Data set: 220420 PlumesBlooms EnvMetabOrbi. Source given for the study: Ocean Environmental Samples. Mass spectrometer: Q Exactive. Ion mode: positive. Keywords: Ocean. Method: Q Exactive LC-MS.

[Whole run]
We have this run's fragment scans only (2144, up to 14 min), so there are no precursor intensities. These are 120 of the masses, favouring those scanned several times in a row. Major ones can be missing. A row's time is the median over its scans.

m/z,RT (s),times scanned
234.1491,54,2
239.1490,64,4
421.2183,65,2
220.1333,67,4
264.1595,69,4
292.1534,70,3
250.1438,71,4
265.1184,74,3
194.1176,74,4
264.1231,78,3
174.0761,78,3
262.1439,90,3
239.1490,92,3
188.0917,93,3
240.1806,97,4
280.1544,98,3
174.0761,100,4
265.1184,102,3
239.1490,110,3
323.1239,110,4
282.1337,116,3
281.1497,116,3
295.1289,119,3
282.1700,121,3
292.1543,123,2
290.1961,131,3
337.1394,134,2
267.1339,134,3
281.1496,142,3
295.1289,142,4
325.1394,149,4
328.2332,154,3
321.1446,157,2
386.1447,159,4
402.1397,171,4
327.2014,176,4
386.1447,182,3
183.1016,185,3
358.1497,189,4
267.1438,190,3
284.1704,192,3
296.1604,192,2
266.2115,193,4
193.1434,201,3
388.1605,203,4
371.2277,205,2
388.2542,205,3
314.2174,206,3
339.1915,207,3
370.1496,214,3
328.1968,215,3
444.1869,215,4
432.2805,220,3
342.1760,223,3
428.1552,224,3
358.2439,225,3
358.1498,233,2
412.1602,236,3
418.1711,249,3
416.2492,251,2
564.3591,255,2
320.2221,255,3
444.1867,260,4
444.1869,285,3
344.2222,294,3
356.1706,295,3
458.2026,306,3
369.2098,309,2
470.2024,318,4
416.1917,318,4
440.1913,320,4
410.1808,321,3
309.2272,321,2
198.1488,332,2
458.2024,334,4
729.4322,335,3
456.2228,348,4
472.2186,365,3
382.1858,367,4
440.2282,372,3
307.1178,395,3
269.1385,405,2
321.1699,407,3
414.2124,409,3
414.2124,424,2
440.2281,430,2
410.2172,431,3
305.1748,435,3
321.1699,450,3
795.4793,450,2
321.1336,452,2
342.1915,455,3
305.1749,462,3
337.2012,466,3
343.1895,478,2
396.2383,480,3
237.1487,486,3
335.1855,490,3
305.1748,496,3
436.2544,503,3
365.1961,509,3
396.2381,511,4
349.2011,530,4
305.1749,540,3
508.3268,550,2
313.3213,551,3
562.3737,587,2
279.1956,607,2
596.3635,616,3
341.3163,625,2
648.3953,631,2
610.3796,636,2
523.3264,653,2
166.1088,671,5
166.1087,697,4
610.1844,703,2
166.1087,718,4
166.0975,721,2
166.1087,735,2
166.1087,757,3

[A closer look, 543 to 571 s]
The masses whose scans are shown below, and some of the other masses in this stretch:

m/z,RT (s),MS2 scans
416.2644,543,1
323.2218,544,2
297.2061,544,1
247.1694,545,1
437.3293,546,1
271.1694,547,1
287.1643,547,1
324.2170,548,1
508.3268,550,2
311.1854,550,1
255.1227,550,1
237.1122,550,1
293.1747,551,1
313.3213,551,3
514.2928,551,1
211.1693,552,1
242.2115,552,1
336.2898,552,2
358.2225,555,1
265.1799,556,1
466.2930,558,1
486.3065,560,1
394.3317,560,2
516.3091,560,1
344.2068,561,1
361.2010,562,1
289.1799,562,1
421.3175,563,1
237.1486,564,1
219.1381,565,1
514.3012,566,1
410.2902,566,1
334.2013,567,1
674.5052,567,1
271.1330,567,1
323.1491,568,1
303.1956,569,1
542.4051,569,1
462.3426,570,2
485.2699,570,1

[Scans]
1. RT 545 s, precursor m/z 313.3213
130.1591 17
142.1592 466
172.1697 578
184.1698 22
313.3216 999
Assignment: C19H41N2O+; most likely C19H40N2O as [M+H]+. No structure assigned.
Ranked candidates for C19H40N2O [M+H]+:
  CCCCCCCCNCCC(=O)NCCCCCCCC (in silico) (0.10)
  something else (0.90)
Peaks:
  313.3216 = C19H41N2O+ precursor
  172.1697 = C10H22NO+ loss of C9H19N
  142.1592 = C9H20N+ loss of C10H21NO

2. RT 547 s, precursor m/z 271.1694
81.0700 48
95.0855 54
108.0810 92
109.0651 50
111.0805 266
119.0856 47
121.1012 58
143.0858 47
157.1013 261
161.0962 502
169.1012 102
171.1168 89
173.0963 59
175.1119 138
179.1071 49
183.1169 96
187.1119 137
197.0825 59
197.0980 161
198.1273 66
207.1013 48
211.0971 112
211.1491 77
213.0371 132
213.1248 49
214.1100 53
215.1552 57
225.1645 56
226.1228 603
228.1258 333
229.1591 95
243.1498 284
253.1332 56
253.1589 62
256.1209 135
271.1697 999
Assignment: The ion is C18H23O2+.

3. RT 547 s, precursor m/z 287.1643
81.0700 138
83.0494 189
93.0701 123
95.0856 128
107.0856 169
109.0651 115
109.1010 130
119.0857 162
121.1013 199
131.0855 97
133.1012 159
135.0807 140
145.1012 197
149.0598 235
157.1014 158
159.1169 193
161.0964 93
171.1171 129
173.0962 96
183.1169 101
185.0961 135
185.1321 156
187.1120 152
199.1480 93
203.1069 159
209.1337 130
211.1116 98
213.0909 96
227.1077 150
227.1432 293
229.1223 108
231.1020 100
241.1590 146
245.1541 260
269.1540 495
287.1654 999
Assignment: The ion is C18H23O3+.
Peaks:
  287.1654 = C18H23O3+ precursor
  269.1540 = C18H21O2+ loss of H2O
  245.1541 = C16H21O2+ loss of C2H2O
  241.1590 = C17H21O+ loss of CH2O2
  231.1020 = C14H15O3+ loss of C4H8
  229.1223 = C15H17O2+ loss of C3H6O
  227.1432 = C16H19O+ loss of C2H4O2
  227.1077 = C15H15O2+ loss of C3H8O
  213.0909 = C14H13O2+ loss of C4H10O
  211.1116 = C15H15O+ loss of C3H8O2
  203.1069 = C13H15O2+ loss of C5H8O
  199.1480 = C15H19+ loss of C3H4O3
  187.1120 = C13H15O+ loss of C5H8O2
  185.1321 = C14H17+ loss of C4H6O3
  185.0961 = C13H13O+ loss of C5H10O2
  183.1169 = C14H15+ loss of C4H8O3
  173.0962 = C12H13O+ loss of C6H10O2
  171.1171 = C13H15+ loss of C5H8O3
  161.0964 = C11H13O+ loss of C7H10O2
  159.1169 = C12H15+ loss of C6H8O3
  157.1014 = C12H13+ loss of C6H10O3
  149.0598 = C9H9O2+ loss of C9H14O
  145.1012 = C11H13+ loss of C7H10O3
  135.0807 = C9H11O+ loss of C9H12O2
  133.1012 = C10H13+ loss of C8H10O3
  131.0855 = C10H11+ loss of C8H12O3
  121.1013 = C9H13+ loss of C9H10O3
  119.0857 = C9H11+ loss of C9H12O3
  109.1010 = C8H13+ loss of C10H10O3
  109.0651 = C7H9O+ loss of C11H14O2
  107.0856 = C8H11+ loss of C10H12O3
  95.0856 = C7H11+ loss of C11H12O3
  93.0701 = C7H9+ loss of C11H14O3
  83.0494 = C5H7O+
  81.0700 = C6H9+

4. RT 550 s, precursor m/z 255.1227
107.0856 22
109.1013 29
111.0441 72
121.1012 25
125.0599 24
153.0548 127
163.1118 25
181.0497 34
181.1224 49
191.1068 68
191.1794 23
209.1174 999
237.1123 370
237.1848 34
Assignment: The ion is C13H19O5+.
Peaks:
  237.1123 = C13H17O4+ loss of H2O
  209.1174 = C12H17O3+ loss of CH2O2
  191.1068 = C12H15O2+ loss of CH2O2 + H2O
  181.1224 = C11H17O2+ loss of C2H2O3
  153.0548 = C8H9O3+ loss of C5H10O2
  111.0441 = C6H7O2+ loss of C7H12O3

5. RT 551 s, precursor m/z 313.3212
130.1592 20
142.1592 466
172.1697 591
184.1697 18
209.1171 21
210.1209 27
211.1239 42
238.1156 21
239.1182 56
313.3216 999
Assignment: C19H41N2O+; most likely C19H40N2O as [M+H]+. No structure assigned.
Ranked candidates for C19H40N2O [M+H]+:
  CCCCCCCCNCCC(=O)NCCCCCCCC (in silico) (0.10)
  something else (0.90)
Peaks:
  313.3216 = C19H41N2O+ precursor
  172.1697 = C10H22NO+ loss of C9H19N
  142.1592 = C9H20N+ loss of C10H21NO

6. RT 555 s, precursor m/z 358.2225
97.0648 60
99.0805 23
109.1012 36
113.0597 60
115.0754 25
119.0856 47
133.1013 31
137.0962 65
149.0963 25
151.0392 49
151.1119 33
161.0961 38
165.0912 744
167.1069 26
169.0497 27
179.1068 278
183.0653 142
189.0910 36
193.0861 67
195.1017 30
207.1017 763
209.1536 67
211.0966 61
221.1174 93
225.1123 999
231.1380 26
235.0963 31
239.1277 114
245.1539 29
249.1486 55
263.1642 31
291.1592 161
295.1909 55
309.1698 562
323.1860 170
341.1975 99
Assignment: C18H32NO6+; most likely C18H28O6 as [M+NH4]+. No structure assigned.
Peaks:
  323.1860 = C18H27O5+ loss of H2O + NH3
  309.1698 = C17H25O5+
  295.1909 = C17H27O4+ loss of CH5NO2
  291.1592 = C17H23O4+
  249.1486 = C15H21O3+
  239.1277 = C13H19O4+ loss of C5H13NO2
  225.1123 = C12H17O4+ loss of C6H15NO2
  211.0966 = C11H15O4+ loss of C7H17NO2
  209.1536 = C13H21O2+ loss of C5H11NO4
  193.0861 = C11H13O3+
  183.0653 = C9H11O4+ loss of C9H21NO2
  179.1068 = C11H15O2+ loss of C7H17NO4
  165.0912 = C10H13O2+ loss of C8H19NO4
  151.0392 = C8H7O3+
  137.0962 = C9H13O+
  119.0856 = C9H11+
  113.0597 = C6H9O2+
  97.0648 = C6H9O+

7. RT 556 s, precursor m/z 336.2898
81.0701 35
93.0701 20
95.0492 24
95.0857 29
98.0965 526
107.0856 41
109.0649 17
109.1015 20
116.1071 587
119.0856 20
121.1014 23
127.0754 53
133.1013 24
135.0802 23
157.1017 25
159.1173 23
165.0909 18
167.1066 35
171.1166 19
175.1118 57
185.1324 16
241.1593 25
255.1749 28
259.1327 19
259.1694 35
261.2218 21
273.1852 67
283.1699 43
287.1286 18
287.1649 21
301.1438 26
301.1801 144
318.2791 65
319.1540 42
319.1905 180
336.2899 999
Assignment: C21H38NO2+; most likely C21H37NO2 as [M+H]+. No structure assigned.
Peaks:
  336.2899 = C21H38NO2+ precursor
  318.2791 = C21H36NO+ loss of H2O
  175.1118 = C12H15O+
  167.1066 = C10H15O2+ loss of C11H23N
  157.1017 = C12H13+
  133.1013 = C10H13+
  127.0754 = C7H11O2+
  116.1071 = C6H14NO+
  107.0856 = C8H11+
  98.0965 = C6H12N+
  95.0857 = C7H11+
  95.0492 = C6H7O+
  81.0701 = C6H9+

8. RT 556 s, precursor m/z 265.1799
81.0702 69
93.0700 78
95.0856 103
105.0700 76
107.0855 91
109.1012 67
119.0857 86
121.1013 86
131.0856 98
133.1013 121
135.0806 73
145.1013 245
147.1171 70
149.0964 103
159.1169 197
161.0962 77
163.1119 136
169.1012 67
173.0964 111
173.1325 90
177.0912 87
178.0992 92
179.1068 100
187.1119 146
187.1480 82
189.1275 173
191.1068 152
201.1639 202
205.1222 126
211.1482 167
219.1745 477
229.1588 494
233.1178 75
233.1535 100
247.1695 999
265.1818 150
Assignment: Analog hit: Damsin | C=C1C(=O)OC2C1CCC(C)C1CCC(=O)C12C | [M+H]+ | delta +16.0313 | +CH4. Likely C16H24O3, observed as [M+H]+. The formula is firmer than the structure.
Peaks:
  265.1818 = C16H25O3+ precursor
  247.1695 = C16H23O2+ loss of H2O
  229.1588 = C16H21O+ loss of 2 H2O
  219.1745 = C15H23O+ loss of CH2O2
  211.1482 = C16H19+ loss of 3 H2O
  205.1222 = C13H17O2+ loss of C3H8O
  201.1639 = C15H21+ loss of CH2O2 + H2O
  191.1068 = C12H15O2+ loss of C4H10O
  189.1275 = C13H17O+ loss of C3H8O2
  187.1480 = C14H19+ loss of C2H6O3
  187.1119 = C13H15O+
  177.0912 = C11H13O2+ loss of C5H12O
  173.1325 = C13H17+ loss of C3H8O3
  169.1012 = C13H13+
  163.1119 = C11H15O+ loss of C5H10O2
  161.0962 = C11H13O+ loss of C5H12O2
  159.1169 = C12H15+ loss of C4H10O3
  149.0964 = C10H13O+ loss of C6H12O2
  147.1171 = C11H15+ loss of C5H10O3
  145.1013 = C11H13+ loss of C5H12O3
  135.0806 = C9H11O+ loss of C7H14O2
  133.1013 = C10H13+ loss of C6H12O3
  131.0856 = C10H11+ loss of C6H14O3
  121.1013 = C9H13+ loss of C7H12O3
  119.0857 = C9H11+ loss of C7H14O3
  109.1012 = C8H13+ loss of C8H12O3
  107.0855 = C8H11+ loss of C8H14O3
  105.0700 = C8H9+ loss of C8H16O3
  95.0856 = C7H11+ loss of C9H14O3
  93.0700 = C7H9+ loss of C9H16O3
  81.0702 = C6H9+ loss of C10H16O3

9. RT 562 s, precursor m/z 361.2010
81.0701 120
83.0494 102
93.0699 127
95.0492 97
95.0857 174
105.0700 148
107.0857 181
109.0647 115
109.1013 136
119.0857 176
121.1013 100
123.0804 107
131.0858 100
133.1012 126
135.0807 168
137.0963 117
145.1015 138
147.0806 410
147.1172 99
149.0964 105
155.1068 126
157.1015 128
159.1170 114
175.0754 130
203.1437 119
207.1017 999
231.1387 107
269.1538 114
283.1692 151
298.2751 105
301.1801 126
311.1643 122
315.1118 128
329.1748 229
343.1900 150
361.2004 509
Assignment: The ion is C21H29O5+.
Peaks:
  361.2004 = C21H29O5+ precursor
  343.1900 = C21H27O4+ loss of H2O
  329.1748 = C20H25O4+ loss of CH4O
  311.1643 = C20H23O3+
  301.1801 = C19H25O3+ loss of C2H4O2
  283.1692 = C19H23O2+ loss of C2H6O3
  269.1538 = C18H21O2+ loss of C3H8O3
  231.1387 = C15H19O2+ loss of C6H10O3
  207.1017 = C12H15O3+ loss of C9H14O2
  203.1437 = C14H19O+ loss of C7H10O4
  175.0754 = C11H11O2+ loss of C10H18O3
  159.1170 = C12H15+
  157.1015 = C12H13+
  155.1068 = C9H15O2+
  149.0964 = C10H13O+
  147.1172 = C11H15+
  147.0806 = C10H11O+
  145.1015 = C11H13+
  137.0963 = C9H13O+
  135.0807 = C9H11O+
  133.1012 = C10H13+
  131.0858 = C10H11+
  123.0804 = C8H11O+
  121.1013 = C9H13+
  119.0857 = C9H11+
  109.1013 = C8H13+
  109.0647 = C7H9O+
  107.0857 = C8H11+
  105.0700 = C8H9+
  95.0857 = C7H11+
  95.0492 = C6H7O+
  93.0699 = C7H9+
  83.0494 = C5H7O+
  81.0701 = C6H9+

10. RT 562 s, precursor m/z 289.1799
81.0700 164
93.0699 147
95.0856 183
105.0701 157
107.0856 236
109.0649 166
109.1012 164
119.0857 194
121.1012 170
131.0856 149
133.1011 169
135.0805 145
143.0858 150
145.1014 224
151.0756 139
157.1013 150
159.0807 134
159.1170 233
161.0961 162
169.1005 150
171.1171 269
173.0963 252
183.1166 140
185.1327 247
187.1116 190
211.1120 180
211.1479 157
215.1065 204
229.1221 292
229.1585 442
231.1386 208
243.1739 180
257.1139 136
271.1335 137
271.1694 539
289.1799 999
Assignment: The ion is C18H25O3+.
Peaks:
  289.1799 = C18H25O3+ precursor
  271.1694 = C18H23O2+ loss of H2O
  243.1739 = C17H23O+ loss of CH2O2
  231.1386 = C15H19O2+ loss of C3H6O
  229.1585 = C16H21O+ loss of C2H4O2
  229.1221 = C15H17O2+ loss of C3H8O
  215.1065 = C14H15O2+ loss of C4H10O
  211.1479 = C16H19+ loss of C2H6O3
  211.1120 = C15H15O+
  187.1116 = C13H15O+ loss of C5H10O2
  185.1327 = C14H17+ loss of C4H8O3
  183.1166 = C14H15+ loss of C4H10O3
  173.0963 = C12H13O+ loss of C6H12O2
  171.1171 = C13H15+ loss of C5H10O3
  169.1005 = C13H13+ loss of C5H12O3
  161.0961 = C11H13O+ loss of C7H12O2
  159.1170 = C12H15+ loss of C6H10O3
  159.0807 = C11H11O+ loss of C7H14O2
  157.1013 = C12H13+ loss of C6H12O3
  151.0756 = C9H11O2+ loss of C9H14O
  145.1014 = C11H13+ loss of C7H12O3
  143.0858 = C11H11+ loss of C7H14O3
  135.0805 = C9H11O+ loss of C9H14O2
  133.1011 = C10H13+ loss of C8H12O3
  131.0856 = C10H11+ loss of C8H14O3
  121.1012 = C9H13+ loss of C9H12O3
  119.0857 = C9H11+ loss of C9H14O3
  109.1012 = C8H13+ loss of C10H12O3
  109.0649 = C7H9O+ loss of C11H16O2
  107.0856 = C8H11+ loss of C10H14O3
  105.0701 = C8H9+ loss of C10H16O3
  95.0856 = C7H11+ loss of C11H14O3
  93.0699 = C7H9+ loss of C11H16O3
  81.0700 = C6H9+

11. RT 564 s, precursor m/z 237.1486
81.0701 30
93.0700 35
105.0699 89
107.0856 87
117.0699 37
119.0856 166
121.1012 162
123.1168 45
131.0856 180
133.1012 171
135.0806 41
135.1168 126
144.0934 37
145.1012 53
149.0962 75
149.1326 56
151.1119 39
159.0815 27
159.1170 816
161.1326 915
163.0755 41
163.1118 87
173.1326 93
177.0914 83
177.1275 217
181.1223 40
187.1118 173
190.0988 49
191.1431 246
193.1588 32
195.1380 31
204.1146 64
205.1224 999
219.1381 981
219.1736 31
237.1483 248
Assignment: C14H21O3+; most likely C14H20O3 as [M+H]+. No structure assigned.
Peaks:
  237.1483 = C14H21O3+ precursor
  219.1381 = C14H19O2+ loss of H2O
  205.1224 = C13H17O2+ loss of CH4O
  191.1431 = C13H19O+ loss of CH2O2
  187.1118 = C13H15O+
  181.1223 = C11H17O2+ loss of C3H4O
  177.1275 = C12H17O+ loss of C2H4O2
  177.0914 = C11H13O2+ loss of C3H8O
  173.1326 = C13H17+ loss of CH2O2 + H2O
  163.1118 = C11H15O+ loss of C3H6O2
  163.0755 = C10H11O2+ loss of C4H10O
  161.1326 = C12H17+ loss of C2H4O3
  159.1170 = C12H15+ loss of C2H6O3
  149.1326 = C11H17+ loss of C3H4O3
  149.0962 = C10H13O+ loss of C4H8O2
  145.1012 = C11H13+ loss of C3H8O3
  135.1168 = C10H15+ loss of C4H6O3
  135.0806 = C9H11O+ loss of C5H10O2
  133.1012 = C10H13+ loss of C4H8O3
  131.0856 = C10H11+ loss of C4H10O3
  123.1168 = C9H15+ loss of C5H6O3
  121.1012 = C9H13+ loss of C5H8O3
  119.0856 = C9H11+ loss of C5H10O3
  107.0856 = C8H11+ loss of C6H10O3
  105.0699 = C8H9+ loss of C6H12O3

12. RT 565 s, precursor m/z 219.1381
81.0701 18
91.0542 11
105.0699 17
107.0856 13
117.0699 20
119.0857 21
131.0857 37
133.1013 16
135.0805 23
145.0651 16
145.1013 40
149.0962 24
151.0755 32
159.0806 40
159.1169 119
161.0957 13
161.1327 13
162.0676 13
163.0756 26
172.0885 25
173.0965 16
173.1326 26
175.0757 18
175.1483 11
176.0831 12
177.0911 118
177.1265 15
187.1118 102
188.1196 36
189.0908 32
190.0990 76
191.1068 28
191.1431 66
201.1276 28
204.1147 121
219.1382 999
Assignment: Elutes with scan 11, and together they fit one molecule, C14H20O3, as [M+H]+ there and [M+H-H2O]+ here. That would make the ion C14H19O2+.
Peaks:
  219.1382 = C14H19O2+ precursor
  204.1147 = C13H16O2+•
  201.1276 = C14H17O+ loss of H2O
  191.1431 = C13H19O+ loss of CO
  191.1068 = C12H15O2+ loss of C2H4
  190.0990 = C12H14O2+•
  189.0908 = C12H13O2+ loss of C2H6
  188.1196 = C13H16O+•
  187.1118 = C13H15O+ loss of CH4O
  177.0911 = C11H13O2+ loss of C3H6
  175.1483 = C13H19+ loss of CO2
  175.0757 = C11H11O2+ loss of C3H8
  173.1326 = C13H17+ loss of CH2O2
  173.0965 = C12H13O+ loss of C2H6O
  172.0885 = C12H12O+•
  163.0756 = C10H11O2+ loss of C4H8
  162.0676 = C10H10O2+•
  161.1327 = C12H17+ loss of C2H2O2
  161.0957 = C11H13O+ loss of C3H6O
  159.1169 = C12H15+ loss of C2H4O2
  159.0806 = C11H11O+ loss of C3H8O
  151.0755 = C9H11O2+ loss of C5H8
  149.0962 = C10H13O+ loss of C4H6O
  145.1013 = C11H13+ loss of C3H6O2
  145.0651 = C10H9O+ loss of C4H10O
  135.0805 = C9H11O+ loss of C5H8O
  133.1013 = C10H13+ loss of C4H6O2
  131.0857 = C10H11+ loss of C4H8O2
  119.0857 = C9H11+ loss of C5H8O2
  117.0699 = C9H9+ loss of C5H10O2
  107.0856 = C8H11+ loss of C6H8O2
  105.0699 = C8H9+ loss of C6H10O2
  91.0542 = C7H7+ loss of C7H12O2
  81.0701 = C6H9+ loss of C8H10O2

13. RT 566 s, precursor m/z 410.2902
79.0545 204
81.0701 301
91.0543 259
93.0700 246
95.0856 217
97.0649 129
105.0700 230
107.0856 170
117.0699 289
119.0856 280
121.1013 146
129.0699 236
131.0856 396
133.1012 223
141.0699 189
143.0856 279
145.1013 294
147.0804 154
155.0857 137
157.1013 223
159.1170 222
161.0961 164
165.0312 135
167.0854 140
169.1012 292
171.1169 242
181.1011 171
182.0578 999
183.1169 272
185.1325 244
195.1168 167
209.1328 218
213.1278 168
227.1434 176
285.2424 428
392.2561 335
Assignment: C23H40NO5+; most likely C23H36O5 as [M+NH4]+. No structure assigned.
Peaks:
  392.2561 = C23H36O5+•
  285.2424 = C17H33O3+ loss of C6H7NO2
  213.1278 = C15H17O+
  209.1328 = C16H17+
  195.1168 = C15H15+
  185.1325 = C14H17+
  183.1169 = C14H15+
  182.0578 = C9H10O4+•
  181.1011 = C14H13+
  171.1169 = C13H15+
  169.1012 = C13H13+
  167.0854 = C13H11+
  161.0961 = C11H13O+
  159.1170 = C12H15+
  157.1013 = C12H13+
  155.0857 = C12H11+
  147.0804 = C10H11O+
  145.1013 = C11H13+
  143.0856 = C11H11+
  141.0699 = C11H9+
  133.1012 = C10H13+
  131.0856 = C10H11+
  129.0699 = C10H9+
  121.1013 = C9H13+
  119.0856 = C9H11+
  117.0699 = C9H9+
  107.0856 = C8H11+
  105.0700 = C8H9+
  97.0649 = C6H9O+
  95.0856 = C7H11+
  93.0700 = C7H9+
  91.0543 = C7H7+
  81.0701 = C6H9+
  79.0545 = C6H7+

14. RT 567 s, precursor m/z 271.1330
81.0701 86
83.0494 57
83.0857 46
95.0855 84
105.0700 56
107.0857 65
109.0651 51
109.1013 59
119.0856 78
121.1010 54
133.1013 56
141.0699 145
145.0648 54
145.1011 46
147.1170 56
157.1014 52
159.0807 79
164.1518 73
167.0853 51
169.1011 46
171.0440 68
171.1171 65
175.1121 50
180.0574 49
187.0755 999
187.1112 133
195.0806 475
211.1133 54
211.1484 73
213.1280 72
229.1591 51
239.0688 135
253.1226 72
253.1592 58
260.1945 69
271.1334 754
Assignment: The ion is C17H19O3+.
Peaks:
  271.1334 = C17H19O3+ precursor
  253.1226 = C17H17O2+ loss of H2O
  213.1280 = C15H17O+ loss of C2H2O2
  195.0806 = C14H11O+ loss of C3H8O2
  187.1112 = C13H15O+ loss of C4H4O2
  187.0755 = C12H11O2+ loss of C5H8O
  175.1121 = C12H15O+ loss of C5H4O2
  171.1171 = C13H15+ loss of C4H4O3
  171.0440 = C11H7O2+ loss of C6H12O
  169.1011 = C13H13+ loss of C4H6O3
  167.0853 = C13H11+ loss of C4H8O3
  159.0807 = C11H11O+ loss of C6H8O2
  157.1014 = C12H13+ loss of C5H6O3
  147.1170 = C11H15+ loss of C6H4O3
  145.1011 = C11H13+ loss of C6H6O3
  145.0648 = C10H9O+ loss of C7H10O2
  141.0699 = C11H9+ loss of C6H10O3
  133.1013 = C10H13+ loss of C7H6O3
  121.1010 = C9H13+ loss of C8H6O3
  119.0856 = C9H11+ loss of C8H8O3
  109.1013 = C8H13+ loss of C9H6O3
  109.0651 = C7H9O+ loss of C10H10O2
  107.0857 = C8H11+ loss of C9H8O3
  105.0700 = C8H9+ loss of C9H10O3
  95.0855 = C7H11+ loss of C10H8O3
  83.0857 = C6H11+ loss of C11H8O3
  83.0494 = C5H7O+ loss of C12H12O2
  81.0701 = C6H9+ loss of C11H10O3

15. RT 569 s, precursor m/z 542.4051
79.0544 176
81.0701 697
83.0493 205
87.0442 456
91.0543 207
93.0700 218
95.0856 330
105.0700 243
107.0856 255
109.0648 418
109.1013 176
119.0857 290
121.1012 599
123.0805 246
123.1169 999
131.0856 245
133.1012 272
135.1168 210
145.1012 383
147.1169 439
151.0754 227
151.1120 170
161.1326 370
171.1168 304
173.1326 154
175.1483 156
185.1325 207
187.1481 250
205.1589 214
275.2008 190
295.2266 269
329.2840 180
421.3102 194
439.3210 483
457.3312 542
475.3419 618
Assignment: C30H56NO7+; most likely C30H52O7 as [M+NH4]+. No structure assigned.
Ranked candidates for C30H52O7 [M+NH4]+:
  Cubensic acid, CCC(C)CC(C=C(C)C(O)C(C)C=CC(O)C(C)C=CC(O)C(C)C=C(C)C(O)C(C)C(=O)O)CO (0.13)
  something else (0.87)
Peaks:
  475.3419 = C29H47O5+
  457.3312 = C29H45O4+
  439.3210 = C29H43O3+
  295.2266 = C18H31O3+
  275.2008 = C18H27O2+
  205.1589 = C14H21O+
  187.1481 = C14H19+
  185.1325 = C14H17+
  175.1483 = C13H19+
  173.1326 = C13H17+
  171.1168 = C13H15+
  161.1326 = C12H17+
  151.1120 = C10H15O+
  151.0754 = C9H11O2+
  147.1169 = C11H15+
  145.1012 = C11H13+
  135.1168 = C10H15+
  133.1012 = C10H13+
  131.0856 = C10H11+
  123.1169 = C9H15+
  123.0805 = C8H11O+
  121.1012 = C9H13+
  119.0857 = C9H11+
  109.1013 = C8H13+
  109.0648 = C7H9O+
  107.0856 = C8H11+
  105.0700 = C8H9+
  95.0856 = C7H11+
  93.0700 = C7H9+
  91.0543 = C7H7+
  87.0442 = C4H7O2+
  83.0493 = C5H7O+
  81.0701 = C6H9+
  79.0544 = C6H7+

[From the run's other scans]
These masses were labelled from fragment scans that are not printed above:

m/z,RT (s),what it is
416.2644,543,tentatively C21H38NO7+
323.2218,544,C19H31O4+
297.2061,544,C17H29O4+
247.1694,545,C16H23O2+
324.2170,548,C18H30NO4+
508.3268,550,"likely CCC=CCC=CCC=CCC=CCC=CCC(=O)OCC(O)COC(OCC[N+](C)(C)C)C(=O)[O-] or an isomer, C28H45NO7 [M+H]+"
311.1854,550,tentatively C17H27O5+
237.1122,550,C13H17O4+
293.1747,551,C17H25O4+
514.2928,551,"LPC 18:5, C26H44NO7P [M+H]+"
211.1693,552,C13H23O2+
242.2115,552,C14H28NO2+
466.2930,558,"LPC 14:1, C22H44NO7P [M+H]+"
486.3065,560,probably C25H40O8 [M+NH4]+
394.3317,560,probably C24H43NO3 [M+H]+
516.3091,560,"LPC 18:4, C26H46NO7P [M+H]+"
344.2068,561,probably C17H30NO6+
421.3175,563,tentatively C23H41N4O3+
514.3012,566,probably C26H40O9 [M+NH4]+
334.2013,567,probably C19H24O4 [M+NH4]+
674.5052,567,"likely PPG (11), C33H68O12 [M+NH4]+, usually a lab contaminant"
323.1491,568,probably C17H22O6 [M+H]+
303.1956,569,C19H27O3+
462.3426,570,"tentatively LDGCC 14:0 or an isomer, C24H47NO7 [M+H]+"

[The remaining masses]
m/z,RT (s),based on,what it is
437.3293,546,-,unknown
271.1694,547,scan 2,probably C18H23O2+
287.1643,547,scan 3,C18H23O3+
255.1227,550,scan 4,C13H19O5+
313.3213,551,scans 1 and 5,probably C19H40N2O [M+H]+
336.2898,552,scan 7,probably C21H37NO2 [M+H]+
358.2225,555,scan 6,probably C18H28O6 [M+NH4]+
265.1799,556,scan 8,probably C16H24O3 [M+H]+
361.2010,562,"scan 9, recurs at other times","C21H29O5+ (perhaps background, or a peak's tail)"
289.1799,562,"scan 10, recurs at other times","C18H25O3+ (perhaps background, or a peak's tail)"
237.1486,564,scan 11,probably C14H20O3 [M+H]+
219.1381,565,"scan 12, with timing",probably [M+H-H2O]+ of the molecule that gives 237.1486 (C14H20O3)
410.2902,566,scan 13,probably C23H36O5 [M+NH4]+
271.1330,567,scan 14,C17H19O3+
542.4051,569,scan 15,probably C30H52O7 [M+NH4]+
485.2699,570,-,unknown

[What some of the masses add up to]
- At 564 s, 2 masses probably come from one molecule, C14H20O3: 237.1486 [M+H]+ and 219.1381 [M+H-H2O]+.